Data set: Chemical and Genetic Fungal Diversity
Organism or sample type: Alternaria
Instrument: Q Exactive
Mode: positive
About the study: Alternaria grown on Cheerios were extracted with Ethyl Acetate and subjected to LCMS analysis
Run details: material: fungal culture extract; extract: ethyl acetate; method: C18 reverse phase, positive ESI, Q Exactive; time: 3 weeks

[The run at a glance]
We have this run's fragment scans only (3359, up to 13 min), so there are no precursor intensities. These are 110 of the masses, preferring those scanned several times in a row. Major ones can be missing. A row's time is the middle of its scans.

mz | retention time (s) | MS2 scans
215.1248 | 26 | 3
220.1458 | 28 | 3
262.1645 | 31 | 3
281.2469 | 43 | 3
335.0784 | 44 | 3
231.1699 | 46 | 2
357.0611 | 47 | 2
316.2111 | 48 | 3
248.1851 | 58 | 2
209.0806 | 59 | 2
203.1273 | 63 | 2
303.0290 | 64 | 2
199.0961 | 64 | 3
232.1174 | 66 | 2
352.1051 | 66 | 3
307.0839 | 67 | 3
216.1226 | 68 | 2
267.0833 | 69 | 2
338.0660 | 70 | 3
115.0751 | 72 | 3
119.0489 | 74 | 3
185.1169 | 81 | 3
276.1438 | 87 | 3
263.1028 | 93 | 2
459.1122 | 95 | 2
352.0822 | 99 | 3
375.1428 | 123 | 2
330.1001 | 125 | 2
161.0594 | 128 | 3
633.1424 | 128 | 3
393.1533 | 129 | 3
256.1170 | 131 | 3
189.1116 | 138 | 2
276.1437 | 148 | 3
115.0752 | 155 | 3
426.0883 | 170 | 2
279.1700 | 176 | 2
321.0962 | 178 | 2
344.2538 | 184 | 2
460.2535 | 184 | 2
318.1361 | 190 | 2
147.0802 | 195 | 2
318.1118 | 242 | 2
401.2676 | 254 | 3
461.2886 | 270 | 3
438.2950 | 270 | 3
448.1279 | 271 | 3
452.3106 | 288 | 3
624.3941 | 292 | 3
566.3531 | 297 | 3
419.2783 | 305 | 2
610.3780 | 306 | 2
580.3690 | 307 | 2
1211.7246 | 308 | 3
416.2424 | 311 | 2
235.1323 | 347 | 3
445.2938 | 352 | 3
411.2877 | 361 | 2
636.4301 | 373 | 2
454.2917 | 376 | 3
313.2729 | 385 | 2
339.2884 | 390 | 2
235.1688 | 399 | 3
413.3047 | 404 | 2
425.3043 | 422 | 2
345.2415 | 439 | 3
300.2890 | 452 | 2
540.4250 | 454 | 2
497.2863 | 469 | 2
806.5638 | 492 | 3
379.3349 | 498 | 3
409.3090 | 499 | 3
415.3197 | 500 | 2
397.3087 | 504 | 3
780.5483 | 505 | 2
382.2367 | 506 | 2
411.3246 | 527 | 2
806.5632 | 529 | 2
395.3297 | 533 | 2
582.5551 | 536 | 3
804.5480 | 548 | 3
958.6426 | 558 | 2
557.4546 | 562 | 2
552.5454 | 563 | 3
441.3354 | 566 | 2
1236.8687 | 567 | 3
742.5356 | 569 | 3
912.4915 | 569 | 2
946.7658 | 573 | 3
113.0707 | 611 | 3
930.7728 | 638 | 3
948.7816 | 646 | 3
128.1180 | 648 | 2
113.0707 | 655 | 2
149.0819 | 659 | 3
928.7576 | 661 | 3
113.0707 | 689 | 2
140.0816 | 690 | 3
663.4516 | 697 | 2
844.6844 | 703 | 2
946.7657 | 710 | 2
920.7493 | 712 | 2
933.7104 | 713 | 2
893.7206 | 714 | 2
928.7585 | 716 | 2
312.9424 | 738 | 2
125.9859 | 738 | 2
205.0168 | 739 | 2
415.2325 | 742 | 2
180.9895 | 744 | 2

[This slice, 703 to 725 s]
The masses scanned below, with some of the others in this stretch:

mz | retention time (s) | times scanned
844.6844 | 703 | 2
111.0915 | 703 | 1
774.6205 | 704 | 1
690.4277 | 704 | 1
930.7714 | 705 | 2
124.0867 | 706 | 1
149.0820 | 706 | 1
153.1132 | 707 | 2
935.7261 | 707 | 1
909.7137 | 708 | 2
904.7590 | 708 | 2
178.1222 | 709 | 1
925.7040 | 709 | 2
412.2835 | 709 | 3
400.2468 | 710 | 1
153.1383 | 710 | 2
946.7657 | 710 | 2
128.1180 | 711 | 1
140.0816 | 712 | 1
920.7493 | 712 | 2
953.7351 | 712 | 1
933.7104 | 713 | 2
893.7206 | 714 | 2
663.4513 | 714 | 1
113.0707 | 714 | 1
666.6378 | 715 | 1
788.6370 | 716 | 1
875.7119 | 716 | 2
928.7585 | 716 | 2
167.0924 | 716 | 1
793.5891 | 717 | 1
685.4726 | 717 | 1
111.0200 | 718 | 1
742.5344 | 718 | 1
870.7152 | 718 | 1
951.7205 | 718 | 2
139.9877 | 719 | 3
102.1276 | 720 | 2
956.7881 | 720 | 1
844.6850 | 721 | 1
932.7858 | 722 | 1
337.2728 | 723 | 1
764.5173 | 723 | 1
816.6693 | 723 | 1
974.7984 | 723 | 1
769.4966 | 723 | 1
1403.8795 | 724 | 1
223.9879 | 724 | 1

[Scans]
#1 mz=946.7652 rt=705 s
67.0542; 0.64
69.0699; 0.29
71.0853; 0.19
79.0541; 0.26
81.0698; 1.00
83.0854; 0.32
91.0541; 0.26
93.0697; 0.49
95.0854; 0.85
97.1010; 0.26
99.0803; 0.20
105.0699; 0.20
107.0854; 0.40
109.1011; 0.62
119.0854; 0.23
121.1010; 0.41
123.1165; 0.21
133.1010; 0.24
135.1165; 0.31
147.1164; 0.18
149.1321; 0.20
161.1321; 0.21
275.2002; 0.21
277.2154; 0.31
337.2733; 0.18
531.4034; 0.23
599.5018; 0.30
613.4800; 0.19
Ion formula probably C57H104NO9+.
Peak assignments:
  613.4800 C39H65O5+
  599.5018 C39H67O4+
  531.4034 C33H55O5+
  337.2733 C21H37O3+
  277.2154 C18H29O2+
  275.2002 C18H27O2+
  161.1321 C12H17+
  149.1321 C11H17+
  147.1164 C11H15+
  135.1165 C10H15+
  133.1010 C10H13+
  123.1165 C9H15+
  121.1010 C9H13+
  119.0854 C9H11+
  109.1011 C8H13+
  107.0854 C8H11+
  105.0699 C8H9+
  99.0803 C6H11O+
  97.1010 C7H13+
  95.0854 C7H11+
  93.0697 C7H9+
  91.0541 C7H7+
  83.0854 C6H11+
  81.0698 C6H9+
  79.0541 C6H7+
  71.0853 C5H11+
  69.0699 C5H9+
  67.0542 C5H7+

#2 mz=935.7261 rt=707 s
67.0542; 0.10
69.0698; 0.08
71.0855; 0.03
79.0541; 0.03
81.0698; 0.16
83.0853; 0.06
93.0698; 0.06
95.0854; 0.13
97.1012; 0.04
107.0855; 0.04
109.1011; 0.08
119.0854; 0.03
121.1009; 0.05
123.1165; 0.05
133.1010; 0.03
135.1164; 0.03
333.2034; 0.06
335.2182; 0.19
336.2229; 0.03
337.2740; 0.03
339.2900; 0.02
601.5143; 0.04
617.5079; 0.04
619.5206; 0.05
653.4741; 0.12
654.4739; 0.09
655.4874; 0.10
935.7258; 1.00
Ion C57H100NaO8+, likely [M+Na]+ of C57H100O8; structure open. This scan alone may not settle the call. Confidence 0.88.
Peak assignments:
  935.7258 C57H100NaO8+ precursor
  655.4874 C39H68NaO6+
  617.5079 C37H70NaO5+
  601.5143 C37H70NaO4+
  337.2740 C21H37O3+
  335.2182 C18H32NaO4+
  333.2034 C18H30NaO4+
  135.1164 C10H15+
  133.1010 C10H13+
  123.1165 C9H15+
  121.1009 C9H13+
  119.0854 C9H11+
  109.1011 C8H13+
  107.0855 C8H11+
  97.1012 C7H13+
  95.0854 C7H11+
  93.0698 C7H9+
  83.0853 C6H11+
  81.0698 C6H9+
  79.0541 C6H7+
  71.0855 C5H11+
  69.0698 C5H9+
  67.0542 C5H7+

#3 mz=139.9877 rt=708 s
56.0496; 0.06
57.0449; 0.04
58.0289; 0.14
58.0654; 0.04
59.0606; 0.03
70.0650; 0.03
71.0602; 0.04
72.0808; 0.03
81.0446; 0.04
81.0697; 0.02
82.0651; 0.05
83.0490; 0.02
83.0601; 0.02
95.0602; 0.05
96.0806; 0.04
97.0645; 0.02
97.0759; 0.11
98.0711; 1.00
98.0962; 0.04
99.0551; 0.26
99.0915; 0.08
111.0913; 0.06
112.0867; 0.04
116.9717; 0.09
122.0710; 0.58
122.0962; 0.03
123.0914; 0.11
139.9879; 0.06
No confident match or formula.

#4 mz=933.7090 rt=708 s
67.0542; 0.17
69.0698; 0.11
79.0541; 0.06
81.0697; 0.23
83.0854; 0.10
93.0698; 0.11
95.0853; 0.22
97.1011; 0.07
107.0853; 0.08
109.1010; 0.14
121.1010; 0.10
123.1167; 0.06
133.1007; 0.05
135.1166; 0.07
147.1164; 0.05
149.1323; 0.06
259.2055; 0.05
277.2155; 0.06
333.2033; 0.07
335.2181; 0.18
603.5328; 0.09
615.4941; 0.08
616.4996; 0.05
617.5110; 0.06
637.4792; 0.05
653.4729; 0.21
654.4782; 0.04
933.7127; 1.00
Ion formula probably C57H98NaO8+.
Peak assignments:
  933.7127 C57H98NaO8+ precursor
  653.4729 C39H66NaO6+
  615.4941 C37H68NaO5+
  335.2181 C18H32NaO4+
  333.2033 C18H30NaO4+
  277.2155 C18H29O2+
  259.2055 C18H27O+
  149.1323 C11H17+
  147.1164 C11H15+
  135.1166 C10H15+
  133.1007 C10H13+
  123.1167 C9H15+
  121.1010 C9H13+
  109.1010 C8H13+
  107.0853 C8H11+
  97.1011 C7H13+
  95.0853 C7H11+
  93.0698 C7H9+
  83.0854 C6H11+
  81.0697 C6H9+
  79.0541 C6H7+
  69.0698 C5H9+
  67.0542 C5H7+

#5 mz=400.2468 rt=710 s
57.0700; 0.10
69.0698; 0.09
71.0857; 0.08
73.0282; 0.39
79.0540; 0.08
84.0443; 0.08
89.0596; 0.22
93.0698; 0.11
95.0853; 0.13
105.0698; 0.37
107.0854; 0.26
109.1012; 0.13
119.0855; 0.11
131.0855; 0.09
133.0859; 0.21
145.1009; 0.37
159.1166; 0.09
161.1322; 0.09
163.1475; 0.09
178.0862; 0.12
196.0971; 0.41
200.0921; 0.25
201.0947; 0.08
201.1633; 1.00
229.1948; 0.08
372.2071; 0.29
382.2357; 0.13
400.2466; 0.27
Ion C24H34NO4+, likely [M+H]+ of C24H33NO4; structure open. Confidence 0.85.
Peak assignments:
  400.2466 C24H34NO4+ precursor
  382.2357 C24H32NO3+ (H2O lost)
  229.1948 C17H25+
  201.1633 C15H21+
  200.0921 C9H14NO4+
  196.0971 C10H14NO3+
  178.0862 C10H12NO2+
  163.1475 C12H19+
  161.1322 C12H17+
  159.1166 C12H15+
  145.1009 C11H13+
  131.0855 C10H11+
  119.0855 C9H11+
  109.1012 C8H13+
  107.0854 C8H11+
  105.0698 C8H9+
  95.0853 C7H11+
  93.0698 C7H9+
  84.0443 C4H6NO+
  79.0540 C6H7+
  73.0282 C3H5O2+
  71.0857 C5H11+
  69.0698 C5H9+
  57.0700 C4H9+

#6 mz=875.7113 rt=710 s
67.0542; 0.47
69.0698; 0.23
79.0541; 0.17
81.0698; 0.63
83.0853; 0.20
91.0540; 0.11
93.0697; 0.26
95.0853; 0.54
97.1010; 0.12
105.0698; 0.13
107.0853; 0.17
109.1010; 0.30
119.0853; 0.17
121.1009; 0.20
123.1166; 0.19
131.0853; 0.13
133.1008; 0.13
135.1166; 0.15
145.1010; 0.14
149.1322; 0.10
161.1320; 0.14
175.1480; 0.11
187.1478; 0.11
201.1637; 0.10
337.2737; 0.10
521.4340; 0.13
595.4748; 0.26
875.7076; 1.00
Fragments with one fitting formula: 161.1320 C12H17+, 149.1322 C11H17+, 145.1010 C11H13+, 135.1166 C10H15+, 133.1008 C10H13+, 131.0853 C10H11+, 123.1166 C9H15+, 121.1009 C9H13+, 119.0853 C9H11+, 109.1010 C8H13+, 107.0853 C8H11+, 105.0698 C8H9+, 97.1010 C7H13+, 95.0853 C7H11+, 93.0697 C7H9+, 91.0540 C7H7+, 83.0853 C6H11+, 81.0698 C6H9+, 79.0541 C6H7+, 69.0698 C5H9+, 67.0542 C5H7+. Possible markers: 91.0540 (benzyl or tropylium).

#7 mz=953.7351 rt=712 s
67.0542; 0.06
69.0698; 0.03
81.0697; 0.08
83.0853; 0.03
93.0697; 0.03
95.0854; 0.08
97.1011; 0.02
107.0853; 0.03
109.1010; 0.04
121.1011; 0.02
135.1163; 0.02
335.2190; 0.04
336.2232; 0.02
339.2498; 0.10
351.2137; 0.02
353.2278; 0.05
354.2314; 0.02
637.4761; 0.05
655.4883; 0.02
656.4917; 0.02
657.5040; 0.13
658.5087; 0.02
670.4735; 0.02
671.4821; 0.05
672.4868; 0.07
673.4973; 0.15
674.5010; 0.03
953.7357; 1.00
Ion formula probably C57H102NaO9+. Confidence 0.79.
Peak assignments:
  953.7357 C57H102NaO9+ precursor
  671.4821 C39H68NaO7+
  657.5040 C39H70NaO6+
  655.4883 C39H68NaO6+
  353.2278 C18H34NaO5+
  351.2137 C18H32NaO5+
  339.2498 C18H36NaO4+
  335.2190 C18H32NaO4+
  135.1163 C10H15+
  121.1011 C9H13+
  109.1010 C8H13+
  107.0853 C8H11+
  97.1011 C7H13+
  95.0854 C7H11+
  93.0697 C7H9+
  83.0853 C6H11+
  81.0697 C6H9+
  69.0698 C5H9+
  67.0542 C5H7+

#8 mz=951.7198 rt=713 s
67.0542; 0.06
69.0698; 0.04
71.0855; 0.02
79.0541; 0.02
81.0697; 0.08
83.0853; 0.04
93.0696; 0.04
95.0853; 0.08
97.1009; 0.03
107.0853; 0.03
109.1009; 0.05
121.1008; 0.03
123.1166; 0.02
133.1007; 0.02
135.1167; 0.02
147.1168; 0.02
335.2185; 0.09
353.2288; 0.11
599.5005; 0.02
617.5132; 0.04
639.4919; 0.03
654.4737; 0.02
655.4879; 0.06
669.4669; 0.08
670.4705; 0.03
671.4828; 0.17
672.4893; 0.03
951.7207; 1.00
Ion formula probably C57H100NaO9+.
Peak assignments:
  951.7207 C57H100NaO9+ precursor
  671.4828 C39H68NaO7+
  669.4669 C39H66NaO7+
  655.4879 C39H68NaO6+
  617.5132 C39H69O5+
  353.2288 C18H34NaO5+
  335.2185 C18H32NaO4+
  147.1168 C11H15+
  135.1167 C10H15+
  133.1007 C10H13+
  123.1166 C9H15+
  121.1008 C9H13+
  109.1009 C8H13+
  107.0853 C8H11+
  97.1009 C7H13+
  95.0853 C7H11+
  93.0696 C7H9+
  83.0853 C6H11+
  81.0697 C6H9+
  79.0541 C6H7+
  71.0855 C5H11+
  69.0698 C5H9+
  67.0542 C5H7+

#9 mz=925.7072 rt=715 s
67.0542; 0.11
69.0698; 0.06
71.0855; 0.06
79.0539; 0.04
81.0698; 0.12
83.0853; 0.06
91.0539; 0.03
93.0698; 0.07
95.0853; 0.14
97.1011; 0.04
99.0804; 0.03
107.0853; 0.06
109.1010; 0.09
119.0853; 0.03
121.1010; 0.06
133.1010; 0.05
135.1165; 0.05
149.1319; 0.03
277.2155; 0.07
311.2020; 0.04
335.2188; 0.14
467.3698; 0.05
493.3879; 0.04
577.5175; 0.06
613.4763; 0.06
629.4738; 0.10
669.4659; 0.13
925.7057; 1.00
Ion formula probably C55H98NaO9+. Confidence 0.57.
Peak assignments:
  925.7057 C55H98NaO9+ precursor
  629.4738 C37H66NaO6+
  493.3879 C30H53O5+
  467.3698 C26H52NaO5+
  335.2188 C18H32NaO4+
  277.2155 C18H29O2+
  149.1319 C11H17+
  135.1165 C10H15+
  133.1010 C10H13+
  121.1010 C9H13+
  119.0853 C9H11+
  109.1010 C8H13+
  107.0853 C8H11+
  99.0804 C6H11O+
  97.1011 C7H13+
  95.0853 C7H11+
  93.0698 C7H9+
  91.0539 C7H7+
  83.0853 C6H11+
  81.0698 C6H9+
  79.0539 C6H7+
  71.0855 C5H11+
  69.0698 C5H9+
  67.0542 C5H7+

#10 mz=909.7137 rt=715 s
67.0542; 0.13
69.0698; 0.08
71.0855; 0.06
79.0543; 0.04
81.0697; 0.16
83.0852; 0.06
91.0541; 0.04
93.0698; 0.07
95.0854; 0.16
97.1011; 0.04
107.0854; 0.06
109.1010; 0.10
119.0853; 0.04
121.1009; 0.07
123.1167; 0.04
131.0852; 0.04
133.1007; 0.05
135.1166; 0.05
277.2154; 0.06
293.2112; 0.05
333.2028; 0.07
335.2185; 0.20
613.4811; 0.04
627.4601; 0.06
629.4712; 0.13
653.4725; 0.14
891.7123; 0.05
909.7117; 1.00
Ion formula probably C55H98NaO8+.
Peak assignments:
  909.7117 C55H98NaO8+ precursor
  653.4725 C39H66NaO6+
  335.2185 C18H32NaO4+
  333.2028 C18H30NaO4+
  293.2112 C18H29O3+
  277.2154 C18H29O2+
  135.1166 C10H15+
  133.1007 C10H13+
  131.0852 C10H11+
  123.1167 C9H15+
  121.1009 C9H13+
  119.0853 C9H11+
  109.1010 C8H13+
  107.0854 C8H11+
  97.1011 C7H13+
  95.0854 C7H11+
  93.0698 C7H9+
  91.0541 C7H7+
  83.0852 C6H11+
  81.0697 C6H9+
  79.0543 C6H7+
  71.0855 C5H11+
  69.0698 C5H9+
  67.0542 C5H7+

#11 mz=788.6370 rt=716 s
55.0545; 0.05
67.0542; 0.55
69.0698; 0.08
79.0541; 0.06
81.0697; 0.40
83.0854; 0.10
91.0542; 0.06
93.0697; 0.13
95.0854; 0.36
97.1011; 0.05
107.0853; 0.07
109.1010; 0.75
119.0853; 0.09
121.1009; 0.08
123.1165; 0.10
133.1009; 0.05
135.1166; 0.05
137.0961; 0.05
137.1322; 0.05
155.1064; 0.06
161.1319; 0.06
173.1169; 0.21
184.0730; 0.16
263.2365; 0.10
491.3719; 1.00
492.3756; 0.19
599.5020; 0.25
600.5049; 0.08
Ion C48H86NO7+, likely [M+NH4]+ of C48H82O7; structure open. Confidence 0.93. Class: Glycerolipids.
Peak assignments:
  599.5020 C39H67O4+
  491.3719 C30H51O5+
  263.2365 C18H31O+
  173.1169 C9H17O3+
  161.1319 C12H17+
  155.1064 C9H15O2+
  137.1322 C10H17+
  137.0961 C9H13O+
  135.1166 C10H15+
  133.1009 C10H13+
  123.1165 C9H15+
  121.1009 C9H13+
  119.0853 C9H11+
  109.1010 C8H13+
  107.0853 C8H11+
  97.1011 C7H13+
  95.0854 C7H11+
  93.0697 C7H9+
  91.0542 C7H7+
  83.0854 C6H11+
  81.0697 C6H9+
  79.0541 C6H7+
  69.0698 C5H9+
  67.0542 C5H7+
  55.0545 C4H7+

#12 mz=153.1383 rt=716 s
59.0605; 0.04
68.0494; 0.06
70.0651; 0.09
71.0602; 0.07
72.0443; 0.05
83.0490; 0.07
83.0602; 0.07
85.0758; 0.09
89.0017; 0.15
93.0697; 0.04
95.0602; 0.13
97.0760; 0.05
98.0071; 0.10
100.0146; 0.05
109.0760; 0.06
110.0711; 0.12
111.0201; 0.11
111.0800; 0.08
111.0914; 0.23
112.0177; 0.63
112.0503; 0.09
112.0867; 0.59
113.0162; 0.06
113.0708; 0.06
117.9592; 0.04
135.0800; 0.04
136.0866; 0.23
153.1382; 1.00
The ion is C9H17N2+. Another ion of the same compound would help confirm this. Some main peaks are unassigned, so the spectrum may be mixed.

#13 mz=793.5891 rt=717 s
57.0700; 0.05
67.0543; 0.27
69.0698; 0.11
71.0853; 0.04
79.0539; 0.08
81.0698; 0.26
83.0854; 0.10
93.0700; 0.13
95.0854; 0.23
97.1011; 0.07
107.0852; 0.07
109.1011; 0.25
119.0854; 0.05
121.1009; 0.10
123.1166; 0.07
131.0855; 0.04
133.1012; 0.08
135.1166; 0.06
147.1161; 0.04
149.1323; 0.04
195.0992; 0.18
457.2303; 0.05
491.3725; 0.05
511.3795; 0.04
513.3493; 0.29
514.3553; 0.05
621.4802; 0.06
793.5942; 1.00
Fragments with one fitting formula: 149.1323 C11H17+, 147.1161 C11H15+, 135.1166 C10H15+, 133.1012 C10H13+, 131.0855 C10H11+, 123.1166 C9H15+, 121.1009 C9H13+, 119.0854 C9H11+, 109.1011 C8H13+, 107.0852 C8H11+, 97.1011 C7H13+, 95.0854 C7H11+, 93.0700 C7H9+, 83.0854 C6H11+, 81.0698 C6H9+, 79.0539 C6H7+, 71.0853 C5H11+, 69.0698 C5H9+, 67.0543 C5H7+, 57.0700 C4H9+.

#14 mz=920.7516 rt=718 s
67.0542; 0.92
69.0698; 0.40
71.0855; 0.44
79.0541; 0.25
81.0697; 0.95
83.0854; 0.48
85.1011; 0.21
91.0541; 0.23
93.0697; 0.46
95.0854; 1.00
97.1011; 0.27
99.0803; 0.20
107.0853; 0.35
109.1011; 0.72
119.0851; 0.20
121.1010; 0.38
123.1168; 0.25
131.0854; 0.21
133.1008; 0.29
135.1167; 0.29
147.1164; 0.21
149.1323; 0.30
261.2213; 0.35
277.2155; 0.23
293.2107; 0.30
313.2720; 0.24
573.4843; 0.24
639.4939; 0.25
Fragments with one fitting formula: 149.1323 C11H17+, 147.1164 C11H15+, 135.1167 C10H15+, 133.1008 C10H13+, 131.0854 C10H11+, 123.1168 C9H15+, 121.1010 C9H13+, 119.0851 C9H11+, 109.1011 C8H13+, 107.0853 C8H11+, 99.0803 C6H11O+, 97.1011 C7H13+, 95.0854 C7H11+, 93.0697 C7H9+, 91.0541 C7H7+, 85.1011 C6H13+, 83.0854 C6H11+, 81.0697 C6H9+, 79.0541 C6H7+, 71.0855 C5H11+, 69.0698 C5H9+, 67.0542 C5H7+. Possible markers: 91.0541 (benzyl or tropylium).

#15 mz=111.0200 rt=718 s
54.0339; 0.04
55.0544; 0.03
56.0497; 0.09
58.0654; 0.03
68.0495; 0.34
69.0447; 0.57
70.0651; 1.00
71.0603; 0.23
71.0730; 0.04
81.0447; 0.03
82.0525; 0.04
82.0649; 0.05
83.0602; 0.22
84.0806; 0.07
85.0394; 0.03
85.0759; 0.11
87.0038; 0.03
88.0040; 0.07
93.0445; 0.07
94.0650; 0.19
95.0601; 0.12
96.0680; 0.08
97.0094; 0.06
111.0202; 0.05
Unassigned.

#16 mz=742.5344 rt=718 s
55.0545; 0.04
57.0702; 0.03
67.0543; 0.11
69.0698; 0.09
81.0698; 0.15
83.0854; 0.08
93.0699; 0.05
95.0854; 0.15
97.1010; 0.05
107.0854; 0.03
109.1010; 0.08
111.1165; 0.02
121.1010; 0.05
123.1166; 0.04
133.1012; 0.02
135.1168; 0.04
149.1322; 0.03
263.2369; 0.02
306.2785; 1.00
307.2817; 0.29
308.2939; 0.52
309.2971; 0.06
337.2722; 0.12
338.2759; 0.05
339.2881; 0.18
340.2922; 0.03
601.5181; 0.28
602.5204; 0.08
Tentatively LNAPE 18:1/N-18:2, CCCCCC=CCC=CCCCCCCCC(=O)NCCOP(=O)(O)OCC(O)COC(=O)CCCCCCCC=CCCCCCCCC or a related isomer (C41H76NO8P, [M+H]+). Confidence 0.56.
Peak assignments:
  601.5181 C39H69O4+
  339.2881 C21H39O3+
  337.2722 C21H37O3+
  308.2939 C20H38NO+
  306.2785 C20H36NO+
  121.1010 C9H13+
  109.1010 C8H13+
  97.1010 C7H13+
  95.0854 C7H11+
  93.0699 C7H9+
  83.0854 C6H11+
  81.0698 C6H9+
  69.0698 C5H9+
  67.0543 C5H7+
  55.0545 C4H7+

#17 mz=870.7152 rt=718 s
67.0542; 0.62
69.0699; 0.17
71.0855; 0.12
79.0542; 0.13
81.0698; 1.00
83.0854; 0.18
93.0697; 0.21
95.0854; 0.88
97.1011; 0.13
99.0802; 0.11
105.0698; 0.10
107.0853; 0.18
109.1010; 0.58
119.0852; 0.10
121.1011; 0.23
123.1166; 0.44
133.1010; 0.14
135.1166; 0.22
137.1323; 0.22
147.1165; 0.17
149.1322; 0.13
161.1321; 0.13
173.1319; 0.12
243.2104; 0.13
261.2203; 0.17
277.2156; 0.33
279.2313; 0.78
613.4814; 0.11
Fragments with one fitting formula: 173.1319 C13H17+, 161.1321 C12H17+, 149.1322 C11H17+, 147.1165 C11H15+, 137.1323 C10H17+, 135.1166 C10H15+, 133.1010 C10H13+, 123.1166 C9H15+, 121.1011 C9H13+, 119.0852 C9H11+, 109.1010 C8H13+, 107.0853 C8H11+, 105.0698 C8H9+, 99.0802 C6H11O+, 97.1011 C7H13+, 95.0854 C7H11+, 93.0697 C7H9+, 83.0854 C6H11+, 81.0698 C6H9+, 79.0542 C6H7+, 71.0855 C5H11+, 69.0699 C5H9+, 67.0542 C5H7+.

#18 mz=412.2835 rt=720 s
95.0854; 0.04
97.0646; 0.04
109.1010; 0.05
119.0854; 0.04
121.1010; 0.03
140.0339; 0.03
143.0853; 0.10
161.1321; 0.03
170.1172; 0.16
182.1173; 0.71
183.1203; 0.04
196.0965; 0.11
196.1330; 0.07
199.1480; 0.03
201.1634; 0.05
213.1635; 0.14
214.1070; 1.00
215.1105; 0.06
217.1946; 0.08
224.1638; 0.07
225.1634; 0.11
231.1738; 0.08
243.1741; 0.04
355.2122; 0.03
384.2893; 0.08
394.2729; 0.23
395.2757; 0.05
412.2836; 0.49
The ion is C26H38NO3+. Confidence 0.99.
Peak assignments:
  412.2836 C26H38NO3+ precursor
  394.2729 C26H36NO2+ (H2O lost)
  384.2893 C25H38NO2+ (CO lost)
  231.1738 C16H23O+
  225.1634 C17H21+
  224.1638 C13H22NO2+
  217.1946 C16H25+
  213.1635 C16H21+
  201.1634 C15H21+
  196.1330 C11H18NO2+
  196.0965 C10H14NO3+
  182.1173 C10H16NO2+
  170.1172 C9H16NO2+
  143.0853 C11H11+
  119.0854 C9H11+
  109.1010 C8H13+
  97.0646 C6H9O+
  95.0854 C7H11+

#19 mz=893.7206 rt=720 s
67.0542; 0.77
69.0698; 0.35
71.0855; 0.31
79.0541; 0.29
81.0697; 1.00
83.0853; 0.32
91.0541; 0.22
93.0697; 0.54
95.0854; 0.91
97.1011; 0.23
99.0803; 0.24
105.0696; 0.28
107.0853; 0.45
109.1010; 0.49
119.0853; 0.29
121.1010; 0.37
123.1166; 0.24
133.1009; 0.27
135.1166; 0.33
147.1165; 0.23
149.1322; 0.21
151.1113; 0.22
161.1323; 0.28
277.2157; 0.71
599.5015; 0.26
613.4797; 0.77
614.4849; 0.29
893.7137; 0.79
Ion formula probably C55H98NaO7+.
Peak assignments:
  893.7137 C55H98NaO7+ precursor
  277.2157 C18H29O2+
  161.1323 C12H17+
  151.1113 C10H15O+
  149.1322 C11H17+
  147.1165 C11H15+
  135.1166 C10H15+
  133.1009 C10H13+
  123.1166 C9H15+
  121.1010 C9H13+
  119.0853 C9H11+
  109.1010 C8H13+
  107.0853 C8H11+
  105.0696 C8H9+
  99.0803 C6H11O+
  97.1011 C7H13+
  95.0854 C7H11+
  93.0697 C7H9+
  91.0541 C7H7+
  83.0853 C6H11+
  81.0697 C6H9+
  79.0541 C6H7+
  71.0855 C5H11+
  69.0698 C5H9+
  67.0542 C5H7+

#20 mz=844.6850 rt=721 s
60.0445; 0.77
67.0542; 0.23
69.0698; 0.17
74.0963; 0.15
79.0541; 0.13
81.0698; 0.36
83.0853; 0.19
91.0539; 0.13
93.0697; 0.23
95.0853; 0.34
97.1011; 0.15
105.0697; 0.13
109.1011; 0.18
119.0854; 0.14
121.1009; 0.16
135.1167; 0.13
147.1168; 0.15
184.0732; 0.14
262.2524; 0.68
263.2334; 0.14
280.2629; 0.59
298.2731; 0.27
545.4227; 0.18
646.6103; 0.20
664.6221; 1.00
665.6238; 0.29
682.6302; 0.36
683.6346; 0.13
A weak lead: HexCer 42:1;O4, C48H93NO10, [M+H]+. Confidence 0.62.
Peak assignments:
  664.6221 C42H82NO4+
  646.6103 C42H80NO3+
  298.2731 C18H36NO2+
  280.2629 C18H34NO+
  262.2524 C18H32N+
  147.1168 C11H15+
  135.1167 C10H15+
  121.1009 C9H13+
  119.0854 C9H11+
  109.1011 C8H13+
  105.0697 C8H9+
  97.1011 C7H13+
  95.0853 C7H11+
  93.0697 C7H9+
  91.0539 C7H7+
  83.0853 C6H11+
  81.0698 C6H9+
  79.0541 C6H7+
  74.0963 C4H12N+
  69.0698 C5H9+
  67.0542 C5H7+
  60.0445 C2H6NO+

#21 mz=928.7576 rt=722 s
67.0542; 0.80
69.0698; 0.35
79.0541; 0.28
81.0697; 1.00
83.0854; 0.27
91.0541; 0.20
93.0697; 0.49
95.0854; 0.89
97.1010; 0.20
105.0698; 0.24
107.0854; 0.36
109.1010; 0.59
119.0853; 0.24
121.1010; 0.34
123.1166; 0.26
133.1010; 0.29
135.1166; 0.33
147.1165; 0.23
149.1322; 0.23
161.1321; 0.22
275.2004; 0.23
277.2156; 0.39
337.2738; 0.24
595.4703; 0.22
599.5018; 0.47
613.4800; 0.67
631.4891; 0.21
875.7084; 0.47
Ion formula probably C57H102NO8+.
Peak assignments:
  875.7084 C57H95O6+ (2 H2O + NH3 lost)
  613.4800 C39H65O5+
  599.5018 C39H67O4+
  595.4703 C39H63O4+
  337.2738 C21H37O3+
  277.2156 C18H29O2+
  275.2004 C18H27O2+
  161.1321 C12H17+
  149.1322 C11H17+
  147.1165 C11H15+
  135.1166 C10H15+
  133.1010 C10H13+
  123.1166 C9H15+
  121.1010 C9H13+
  119.0853 C9H11+
  109.1010 C8H13+
  107.0854 C8H11+
  105.0698 C8H9+
  97.1010 C7H13+
  95.0854 C7H11+
  93.0697 C7H9+
  91.0541 C7H7+
  83.0854 C6H11+
  81.0697 C6H9+
  79.0541 C6H7+
  69.0698 C5H9+
  67.0542 C5H7+

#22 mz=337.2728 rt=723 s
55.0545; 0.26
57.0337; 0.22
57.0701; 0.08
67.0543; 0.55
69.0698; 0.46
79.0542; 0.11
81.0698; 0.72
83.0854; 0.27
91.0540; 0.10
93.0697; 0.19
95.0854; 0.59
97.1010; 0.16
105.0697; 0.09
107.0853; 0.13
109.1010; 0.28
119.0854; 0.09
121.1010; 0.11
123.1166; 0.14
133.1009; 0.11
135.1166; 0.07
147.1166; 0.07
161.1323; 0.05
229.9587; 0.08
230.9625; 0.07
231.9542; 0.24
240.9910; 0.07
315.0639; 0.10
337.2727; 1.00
A weak lead: MG 18:2, C21H38O4, [M+H-H2O]+. Confidence 0.70.
Peak assignments:
  337.2727 C21H37O3+ precursor
  161.1323 C12H17+
  147.1166 C11H15+
  135.1166 C10H15+
  133.1009 C10H13+
  123.1166 C9H15+
  121.1010 C9H13+
  119.0854 C9H11+
  109.1010 C8H13+
  107.0853 C8H11+
  105.0697 C8H9+
  97.1010 C7H13+
  95.0854 C7H11+
  93.0697 C7H9+
  91.0540 C7H7+
  83.0854 C6H11+
  81.0698 C6H9+
  79.0542 C6H7+
  69.0698 C5H9+
  67.0543 C5H7+
  57.0701 C4H9+
  57.0337 C3H5O+
  55.0545 C4H7+

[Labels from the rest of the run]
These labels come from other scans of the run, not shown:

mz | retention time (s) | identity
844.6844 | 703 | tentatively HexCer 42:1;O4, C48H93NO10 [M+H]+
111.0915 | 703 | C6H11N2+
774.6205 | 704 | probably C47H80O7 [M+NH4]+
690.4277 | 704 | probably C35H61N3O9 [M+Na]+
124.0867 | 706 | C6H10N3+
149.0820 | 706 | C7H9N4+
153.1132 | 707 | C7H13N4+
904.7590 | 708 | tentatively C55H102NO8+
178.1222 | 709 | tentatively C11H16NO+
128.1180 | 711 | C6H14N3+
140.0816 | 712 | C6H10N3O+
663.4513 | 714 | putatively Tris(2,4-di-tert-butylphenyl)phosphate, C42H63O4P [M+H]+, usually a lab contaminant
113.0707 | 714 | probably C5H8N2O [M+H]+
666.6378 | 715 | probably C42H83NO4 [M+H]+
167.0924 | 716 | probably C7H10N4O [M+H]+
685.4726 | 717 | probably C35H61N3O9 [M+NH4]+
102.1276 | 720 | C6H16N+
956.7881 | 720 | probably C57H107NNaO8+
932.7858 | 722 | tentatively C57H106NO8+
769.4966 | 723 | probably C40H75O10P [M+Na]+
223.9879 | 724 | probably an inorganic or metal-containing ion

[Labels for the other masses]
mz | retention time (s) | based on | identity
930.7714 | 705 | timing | probably [M+NH4]+ of the molecule that gives 935.7261 (C57H100O8)
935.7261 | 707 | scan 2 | probably C57H100O8 [M+Na]+
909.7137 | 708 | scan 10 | tentatively C55H98NaO8+
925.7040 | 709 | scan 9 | tentatively C55H98NaO9+
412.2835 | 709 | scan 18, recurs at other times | C26H38NO3+ (perhaps background, or a peak's tail)
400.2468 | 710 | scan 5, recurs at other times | probably C24H33NO4 [M+H]+ (perhaps background, or a peak's tail)
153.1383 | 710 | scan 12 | probably C9H17N2+ (the spectrum may be mixed)
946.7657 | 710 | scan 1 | tentatively C57H104NO9+
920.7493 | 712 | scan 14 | unknown
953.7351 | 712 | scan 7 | tentatively C57H102NaO9+
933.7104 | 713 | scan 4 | tentatively C57H98NaO8+
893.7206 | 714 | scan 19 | tentatively C55H98NaO7+
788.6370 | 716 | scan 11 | probably C48H82O7 [M+NH4]+
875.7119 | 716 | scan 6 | unknown
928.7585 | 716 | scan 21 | tentatively C57H102NO8+
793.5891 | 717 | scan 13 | unknown
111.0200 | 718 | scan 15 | unknown
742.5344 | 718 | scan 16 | tentatively LNAPE 18:1/N-18:2 or an isomer, C41H76NO8P [M+H]+
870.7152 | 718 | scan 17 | unknown
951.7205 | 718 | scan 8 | tentatively C57H100NaO9+
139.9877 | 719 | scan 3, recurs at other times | unknown (perhaps background, or a peak's tail)
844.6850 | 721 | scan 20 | tentatively HexCer 42:1;O4, C48H93NO10 [M+H]+
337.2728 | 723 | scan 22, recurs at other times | tentatively MG 18:2, C21H38O4 [M+H-H2O]+ (perhaps background, or a peak's tail)
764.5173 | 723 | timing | probably [M+Na]+ of the molecule that gives 742.5344 (tentatively LNAPE 18:1/N-18:2 or an isomer)
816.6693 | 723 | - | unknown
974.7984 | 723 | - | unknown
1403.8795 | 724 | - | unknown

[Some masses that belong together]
- At 707 s, 2 masses probably come from one molecule, C57H100O8: 935.7261 [M+Na]+ and 930.7714 [M+NH4]+.
- At 718 s, 2 masses probably come from one molecule, tentatively LNAPE 18:1/N-18:2 or an isomer (C41H76NO8P): 742.5344 [M+H]+ and 764.5173 [M+Na]+.